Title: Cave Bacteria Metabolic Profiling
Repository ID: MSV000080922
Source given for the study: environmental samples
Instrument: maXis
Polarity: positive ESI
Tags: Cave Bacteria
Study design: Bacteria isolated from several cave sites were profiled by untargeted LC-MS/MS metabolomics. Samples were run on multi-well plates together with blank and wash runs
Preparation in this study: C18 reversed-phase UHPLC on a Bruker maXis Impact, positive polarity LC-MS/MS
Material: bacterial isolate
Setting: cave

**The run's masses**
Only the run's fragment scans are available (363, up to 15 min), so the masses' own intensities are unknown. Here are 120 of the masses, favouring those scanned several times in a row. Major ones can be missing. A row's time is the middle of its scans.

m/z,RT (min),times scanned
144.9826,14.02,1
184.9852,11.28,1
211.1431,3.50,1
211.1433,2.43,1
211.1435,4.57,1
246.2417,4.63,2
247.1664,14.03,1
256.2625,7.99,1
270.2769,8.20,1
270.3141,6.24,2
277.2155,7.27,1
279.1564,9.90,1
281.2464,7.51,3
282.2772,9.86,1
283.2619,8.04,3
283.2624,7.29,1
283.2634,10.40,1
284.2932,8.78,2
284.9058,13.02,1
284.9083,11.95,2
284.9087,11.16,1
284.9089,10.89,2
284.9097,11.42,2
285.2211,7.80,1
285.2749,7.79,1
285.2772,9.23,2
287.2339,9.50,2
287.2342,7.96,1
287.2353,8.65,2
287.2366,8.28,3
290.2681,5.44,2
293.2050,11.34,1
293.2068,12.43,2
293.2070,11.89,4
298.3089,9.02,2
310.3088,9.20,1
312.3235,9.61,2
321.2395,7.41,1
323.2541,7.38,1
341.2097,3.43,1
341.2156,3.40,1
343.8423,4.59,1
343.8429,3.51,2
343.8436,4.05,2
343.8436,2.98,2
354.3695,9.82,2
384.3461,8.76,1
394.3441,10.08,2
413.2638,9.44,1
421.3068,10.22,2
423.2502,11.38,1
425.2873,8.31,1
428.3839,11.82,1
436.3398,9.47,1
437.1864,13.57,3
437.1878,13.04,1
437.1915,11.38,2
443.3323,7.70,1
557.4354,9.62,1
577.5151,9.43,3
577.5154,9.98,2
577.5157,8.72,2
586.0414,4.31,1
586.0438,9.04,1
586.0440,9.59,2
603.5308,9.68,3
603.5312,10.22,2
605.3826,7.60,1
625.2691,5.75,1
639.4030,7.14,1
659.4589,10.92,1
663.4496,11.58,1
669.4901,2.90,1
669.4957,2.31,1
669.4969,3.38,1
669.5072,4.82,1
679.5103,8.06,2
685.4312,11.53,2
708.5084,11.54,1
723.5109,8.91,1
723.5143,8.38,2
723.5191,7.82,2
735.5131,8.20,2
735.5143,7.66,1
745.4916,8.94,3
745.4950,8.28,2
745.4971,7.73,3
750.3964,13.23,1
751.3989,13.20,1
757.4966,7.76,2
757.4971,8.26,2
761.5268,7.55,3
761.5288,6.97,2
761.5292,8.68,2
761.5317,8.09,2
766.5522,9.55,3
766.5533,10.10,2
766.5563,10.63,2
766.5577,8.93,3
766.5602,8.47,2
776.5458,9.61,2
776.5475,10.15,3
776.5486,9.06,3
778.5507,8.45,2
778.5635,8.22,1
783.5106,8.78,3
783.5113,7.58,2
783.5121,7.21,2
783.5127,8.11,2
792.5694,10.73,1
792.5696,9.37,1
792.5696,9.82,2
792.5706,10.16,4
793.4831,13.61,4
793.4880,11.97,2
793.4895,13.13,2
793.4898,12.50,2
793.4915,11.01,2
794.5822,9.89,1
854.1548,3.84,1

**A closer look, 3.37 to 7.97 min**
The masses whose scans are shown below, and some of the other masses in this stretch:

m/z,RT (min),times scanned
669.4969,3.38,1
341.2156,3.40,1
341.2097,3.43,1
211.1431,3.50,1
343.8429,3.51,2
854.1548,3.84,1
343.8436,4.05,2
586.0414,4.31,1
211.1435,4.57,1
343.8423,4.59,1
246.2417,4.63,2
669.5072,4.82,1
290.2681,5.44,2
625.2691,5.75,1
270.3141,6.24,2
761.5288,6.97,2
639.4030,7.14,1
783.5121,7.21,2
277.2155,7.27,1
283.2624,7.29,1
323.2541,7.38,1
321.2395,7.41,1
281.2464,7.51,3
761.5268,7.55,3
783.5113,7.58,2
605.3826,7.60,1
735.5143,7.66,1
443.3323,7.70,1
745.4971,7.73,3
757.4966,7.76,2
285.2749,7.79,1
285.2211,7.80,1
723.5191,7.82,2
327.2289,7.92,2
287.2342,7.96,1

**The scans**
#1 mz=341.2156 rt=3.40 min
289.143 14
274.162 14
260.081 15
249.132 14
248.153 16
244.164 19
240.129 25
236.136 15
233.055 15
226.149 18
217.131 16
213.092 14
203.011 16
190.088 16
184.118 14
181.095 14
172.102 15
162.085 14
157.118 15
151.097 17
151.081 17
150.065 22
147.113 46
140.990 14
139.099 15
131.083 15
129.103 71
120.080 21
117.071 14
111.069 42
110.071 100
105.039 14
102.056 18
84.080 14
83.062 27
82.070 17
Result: Ion formula probably C16H29N4O4+. This spectrum alone may not be enough to confirm it.
Fragment ions:
  m/z 83.062 C4H7N2+
  m/z 84.080 C5H10N+
  m/z 102.056 C4H8NO2+
  m/z 110.071 C5H8N3+
  m/z 117.071 C9H9+
  m/z 120.080 C8H10N+
  m/z 129.103 C6H13N2O+
  m/z 131.083 C5H11N2O2+
  m/z 147.113 C6H15N2O2+ loss of C10H14N2O2
  m/z 150.065 C7H8N3O+ loss of C9H21NO3
  m/z 181.095 C4H13N4O4+ loss of C12H16
  m/z 244.164 C11H22N3O3+ loss of C5H7NO
Chance of each structure for C16H28N4O4 [M+H]+:
  prolylprolyllysine, NCCCCC(NC(=O)C1CCCN1C(=O)C1CCCN1)C(=O)O: 14%
  none of these: 86%

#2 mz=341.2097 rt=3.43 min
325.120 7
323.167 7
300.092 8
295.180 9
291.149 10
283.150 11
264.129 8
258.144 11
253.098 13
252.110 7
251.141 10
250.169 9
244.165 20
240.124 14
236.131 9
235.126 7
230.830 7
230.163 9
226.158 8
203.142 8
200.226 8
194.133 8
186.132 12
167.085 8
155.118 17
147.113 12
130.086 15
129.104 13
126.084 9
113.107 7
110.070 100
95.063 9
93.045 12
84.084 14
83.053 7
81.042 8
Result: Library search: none. No confident formula. By mass alone: 129.104 C6H13N2O+, 113.107 C6H13N2+.

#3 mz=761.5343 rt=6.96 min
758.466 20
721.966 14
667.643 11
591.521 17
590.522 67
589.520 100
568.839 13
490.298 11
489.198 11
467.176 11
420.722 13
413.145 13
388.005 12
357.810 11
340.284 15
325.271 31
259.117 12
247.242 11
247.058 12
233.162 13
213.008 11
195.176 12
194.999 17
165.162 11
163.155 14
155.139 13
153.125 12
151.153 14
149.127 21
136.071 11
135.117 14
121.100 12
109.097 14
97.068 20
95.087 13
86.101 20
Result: Ion formula probably C41H78O10P+.

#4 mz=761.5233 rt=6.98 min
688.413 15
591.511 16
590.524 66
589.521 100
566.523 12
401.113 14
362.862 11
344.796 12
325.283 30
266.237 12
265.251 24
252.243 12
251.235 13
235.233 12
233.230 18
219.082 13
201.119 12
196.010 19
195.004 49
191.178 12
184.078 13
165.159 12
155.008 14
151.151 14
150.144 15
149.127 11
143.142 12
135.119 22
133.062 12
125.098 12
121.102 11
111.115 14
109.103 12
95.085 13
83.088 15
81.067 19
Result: Ion formula probably C41H78O10P+. A better scan would help confirm this.

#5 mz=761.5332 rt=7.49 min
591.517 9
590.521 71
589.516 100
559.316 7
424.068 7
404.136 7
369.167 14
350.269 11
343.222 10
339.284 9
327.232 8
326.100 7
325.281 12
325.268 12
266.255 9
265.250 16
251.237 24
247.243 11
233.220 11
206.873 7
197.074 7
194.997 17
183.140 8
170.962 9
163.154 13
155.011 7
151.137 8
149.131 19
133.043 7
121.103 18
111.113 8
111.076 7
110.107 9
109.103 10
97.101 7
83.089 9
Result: Ion formula probably C41H78O10P+.
Fragment ions:
  m/z 97.101 C7H13+
  m/z 149.131 C11H17+
  m/z 183.140 C11H19O2+
  m/z 247.243 C18H31+
  m/z 251.237 C17H31O+
  m/z 265.250 C18H33O+

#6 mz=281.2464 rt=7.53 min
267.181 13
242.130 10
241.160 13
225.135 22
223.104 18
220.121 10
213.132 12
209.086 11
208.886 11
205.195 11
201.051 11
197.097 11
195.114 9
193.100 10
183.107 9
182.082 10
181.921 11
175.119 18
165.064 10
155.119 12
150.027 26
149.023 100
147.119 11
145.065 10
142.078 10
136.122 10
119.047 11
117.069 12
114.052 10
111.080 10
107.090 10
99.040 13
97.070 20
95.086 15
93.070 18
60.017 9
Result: Ion formula probably C18H33O2+. A better scan would help confirm this. Much of the strong signal is not assigned to this ion.

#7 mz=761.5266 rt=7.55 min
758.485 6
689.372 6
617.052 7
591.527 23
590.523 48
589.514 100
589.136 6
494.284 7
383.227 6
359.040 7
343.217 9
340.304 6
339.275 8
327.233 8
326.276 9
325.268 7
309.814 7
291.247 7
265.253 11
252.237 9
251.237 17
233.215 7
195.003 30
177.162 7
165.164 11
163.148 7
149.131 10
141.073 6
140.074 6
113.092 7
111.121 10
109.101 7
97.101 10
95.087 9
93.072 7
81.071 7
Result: Ion formula probably C41H78O10P+.
Fragment ions:
  m/z 81.071 C6H9+
  m/z 93.072 C7H9+
  m/z 95.087 C7H11+
  m/z 97.101 C7H13+
  m/z 109.101 C8H13+
  m/z 149.131 C11H17+
  m/z 163.148 C12H19+
  m/z 165.164 C12H21+
  m/z 177.162 C13H21+
  m/z 251.237 C17H31O+
  m/z 265.253 C18H33O+

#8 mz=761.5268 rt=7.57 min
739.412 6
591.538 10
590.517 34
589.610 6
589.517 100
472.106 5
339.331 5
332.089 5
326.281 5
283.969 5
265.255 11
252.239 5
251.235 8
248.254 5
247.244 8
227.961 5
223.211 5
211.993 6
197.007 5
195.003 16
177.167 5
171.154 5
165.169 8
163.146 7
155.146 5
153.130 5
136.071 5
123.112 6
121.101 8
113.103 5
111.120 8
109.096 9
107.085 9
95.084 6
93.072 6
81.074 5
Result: Ion formula probably C41H78O10P+.
Fragment ions:
  m/z 93.072 C7H9+
  m/z 95.084 C7H11+
  m/z 107.085 C8H11+
  m/z 121.101 C9H13+
  m/z 195.003 C5H8O6P+
  m/z 247.244 C18H31+
  m/z 251.235 C17H31O+
  m/z 265.255 C18H33O+
  m/z 591.538 C38H71O4+ loss of C3H7O6P

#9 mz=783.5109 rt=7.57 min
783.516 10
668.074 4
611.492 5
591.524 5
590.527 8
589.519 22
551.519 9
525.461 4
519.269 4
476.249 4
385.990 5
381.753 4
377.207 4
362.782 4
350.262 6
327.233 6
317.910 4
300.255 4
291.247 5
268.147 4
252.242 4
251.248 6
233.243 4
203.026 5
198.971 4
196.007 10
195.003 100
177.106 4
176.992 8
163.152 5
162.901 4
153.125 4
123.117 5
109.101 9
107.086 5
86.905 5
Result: Ion formula probably C41H77NaO10P+.
Fragment ions:
  m/z 107.086 C8H11+
  m/z 123.117 C9H15+
  m/z 176.992 C3H7NaO5P+
  m/z 783.516 C41H77NaO10P+ (precursor)

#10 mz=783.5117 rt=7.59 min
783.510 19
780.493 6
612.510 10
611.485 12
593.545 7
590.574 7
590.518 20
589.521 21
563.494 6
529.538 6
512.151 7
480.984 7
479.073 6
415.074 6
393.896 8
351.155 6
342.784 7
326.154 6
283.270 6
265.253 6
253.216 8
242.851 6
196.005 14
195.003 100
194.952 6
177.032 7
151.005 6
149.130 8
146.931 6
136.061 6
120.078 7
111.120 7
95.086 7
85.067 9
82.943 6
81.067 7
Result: Ion formula probably C41H77NaO10P+.
Fragment ions:
  m/z 95.086 C7H11+
  m/z 195.003 C3H9NaO6P+
  m/z 783.510 C41H77NaO10P+ (precursor)

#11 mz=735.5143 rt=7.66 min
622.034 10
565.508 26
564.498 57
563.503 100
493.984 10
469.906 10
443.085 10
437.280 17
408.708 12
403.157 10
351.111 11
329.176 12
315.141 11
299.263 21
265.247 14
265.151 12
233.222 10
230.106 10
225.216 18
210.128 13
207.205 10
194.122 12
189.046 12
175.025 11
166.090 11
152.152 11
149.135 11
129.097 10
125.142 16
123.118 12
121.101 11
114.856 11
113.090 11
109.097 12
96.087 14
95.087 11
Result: Ion formula probably C39H76O10P+.

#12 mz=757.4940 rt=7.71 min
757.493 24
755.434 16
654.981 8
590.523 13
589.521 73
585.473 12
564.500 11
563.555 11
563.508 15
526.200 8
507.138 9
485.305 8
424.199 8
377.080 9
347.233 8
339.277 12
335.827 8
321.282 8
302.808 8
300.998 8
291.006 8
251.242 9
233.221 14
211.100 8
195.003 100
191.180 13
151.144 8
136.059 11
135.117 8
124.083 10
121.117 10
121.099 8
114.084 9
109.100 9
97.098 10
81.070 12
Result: Ion formula probably C39H75NaO10P+.
Fragment ions:
  m/z 81.070 C6H9+
  m/z 135.117 C10H15+
  m/z 191.180 C14H23+
  m/z 321.282 C21H37O2+
  m/z 757.493 C39H75NaO10P+ (precursor)

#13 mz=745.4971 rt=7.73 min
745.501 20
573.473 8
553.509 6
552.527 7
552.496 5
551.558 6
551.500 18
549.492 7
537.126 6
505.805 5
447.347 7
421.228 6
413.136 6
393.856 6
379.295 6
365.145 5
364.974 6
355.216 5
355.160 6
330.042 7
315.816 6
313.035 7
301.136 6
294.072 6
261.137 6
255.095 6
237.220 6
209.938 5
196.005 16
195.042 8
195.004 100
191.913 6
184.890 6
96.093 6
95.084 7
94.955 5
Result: Ion C38H75NaO10P+, likely [M+Na]+ of C38H75O10P; structure open.
Fragment ions:
  m/z 94.955 O4P+
  m/z 447.347 C26H48NaO4+
  m/z 745.501 C38H75NaO10P+ (precursor)

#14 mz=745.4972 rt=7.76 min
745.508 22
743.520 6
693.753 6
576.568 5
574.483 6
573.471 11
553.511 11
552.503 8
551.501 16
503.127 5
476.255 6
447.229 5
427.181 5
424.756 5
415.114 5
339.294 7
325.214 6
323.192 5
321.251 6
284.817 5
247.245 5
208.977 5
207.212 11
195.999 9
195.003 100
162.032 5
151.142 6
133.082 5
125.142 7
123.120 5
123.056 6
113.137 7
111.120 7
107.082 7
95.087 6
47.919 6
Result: Ion C38H75NaO10P+, likely [M+Na]+ of C38H75O10P; structure open.
Fragment ions:
  m/z 95.087 C7H11+
  m/z 207.212 C15H27+
  m/z 247.245 C18H31+
  m/z 745.508 C38H75NaO10P+ (precursor)

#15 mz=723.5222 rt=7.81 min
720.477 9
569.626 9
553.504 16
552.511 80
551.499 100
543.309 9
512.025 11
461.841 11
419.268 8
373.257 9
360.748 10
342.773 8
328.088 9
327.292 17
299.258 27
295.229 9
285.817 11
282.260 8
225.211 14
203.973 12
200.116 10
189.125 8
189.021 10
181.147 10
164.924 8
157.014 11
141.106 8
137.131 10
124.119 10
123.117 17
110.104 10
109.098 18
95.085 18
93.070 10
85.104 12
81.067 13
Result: Ion C38H76O10P+, likely [M+H]+ of C38H75O10P; structure open. Likely class: Glycerophospholipids. A better scan would help confirm this.
Fragment ions:
  m/z 93.070 C7H9+
  m/z 95.085 C7H11+
  m/z 123.117 C9H15+
  m/z 157.014 C6H5O5+
  m/z 295.229 C18H31O3+
  m/z 299.258 C18H35O3+
  m/z 327.292 C20H39O3+

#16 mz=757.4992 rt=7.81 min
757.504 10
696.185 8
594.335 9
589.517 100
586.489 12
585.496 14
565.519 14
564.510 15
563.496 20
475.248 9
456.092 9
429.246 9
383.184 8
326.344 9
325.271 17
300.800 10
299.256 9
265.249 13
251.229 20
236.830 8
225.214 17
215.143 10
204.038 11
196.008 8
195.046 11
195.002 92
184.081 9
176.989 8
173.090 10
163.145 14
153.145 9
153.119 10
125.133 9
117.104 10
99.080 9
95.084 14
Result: Ion formula probably C39H75NaO10P+.
Fragment ions:
  m/z 99.080 C6H11O+
  m/z 125.133 C9H17+
  m/z 195.046 C13H7O2+
  m/z 265.249 C16H34NaO+
  m/z 299.256 C18H35O3+
  m/z 757.504 C39H75NaO10P+ (precursor)

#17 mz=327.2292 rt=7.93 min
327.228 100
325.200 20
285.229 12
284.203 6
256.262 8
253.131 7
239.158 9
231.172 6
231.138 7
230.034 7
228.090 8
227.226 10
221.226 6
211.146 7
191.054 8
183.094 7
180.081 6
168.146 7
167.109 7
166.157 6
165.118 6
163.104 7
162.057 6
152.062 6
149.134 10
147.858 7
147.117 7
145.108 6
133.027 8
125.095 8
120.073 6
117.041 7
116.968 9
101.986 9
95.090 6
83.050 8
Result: Composition C20H32NaO2+; not identified further. Another ion of the same compound would help confirm this.

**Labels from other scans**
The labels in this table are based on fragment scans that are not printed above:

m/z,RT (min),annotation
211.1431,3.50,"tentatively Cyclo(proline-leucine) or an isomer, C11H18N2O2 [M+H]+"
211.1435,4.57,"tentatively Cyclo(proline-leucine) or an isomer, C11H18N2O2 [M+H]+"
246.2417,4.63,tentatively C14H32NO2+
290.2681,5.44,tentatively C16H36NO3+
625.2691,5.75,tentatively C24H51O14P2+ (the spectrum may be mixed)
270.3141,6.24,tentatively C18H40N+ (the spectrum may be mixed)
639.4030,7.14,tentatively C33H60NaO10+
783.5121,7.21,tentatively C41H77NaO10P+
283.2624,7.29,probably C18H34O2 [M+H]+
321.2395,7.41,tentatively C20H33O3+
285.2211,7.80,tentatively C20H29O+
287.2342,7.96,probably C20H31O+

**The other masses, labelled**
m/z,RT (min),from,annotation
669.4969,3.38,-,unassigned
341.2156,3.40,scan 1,tentatively C16H29N4O4+
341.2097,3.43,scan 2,unassigned
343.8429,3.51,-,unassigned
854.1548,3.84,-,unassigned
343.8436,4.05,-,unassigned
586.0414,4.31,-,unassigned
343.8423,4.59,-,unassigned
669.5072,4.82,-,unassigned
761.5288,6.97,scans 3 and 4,tentatively C41H78O10P+
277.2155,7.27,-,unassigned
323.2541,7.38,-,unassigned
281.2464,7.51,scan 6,tentatively C18H33O2+ (the spectrum may be mixed)
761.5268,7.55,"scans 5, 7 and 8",tentatively C41H78O10P+
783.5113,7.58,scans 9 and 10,tentatively C41H77NaO10P+
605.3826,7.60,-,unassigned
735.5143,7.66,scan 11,tentatively C39H76O10P+
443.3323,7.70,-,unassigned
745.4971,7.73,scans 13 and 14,probably C38H75O10P [M+Na]+
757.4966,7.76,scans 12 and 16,tentatively C39H75NaO10P+
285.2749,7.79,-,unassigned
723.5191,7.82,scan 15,probably C38H75O10P [M+H]+
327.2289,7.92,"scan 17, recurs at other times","probably C20H32NaO2+ (perhaps background, or a peak's tail)"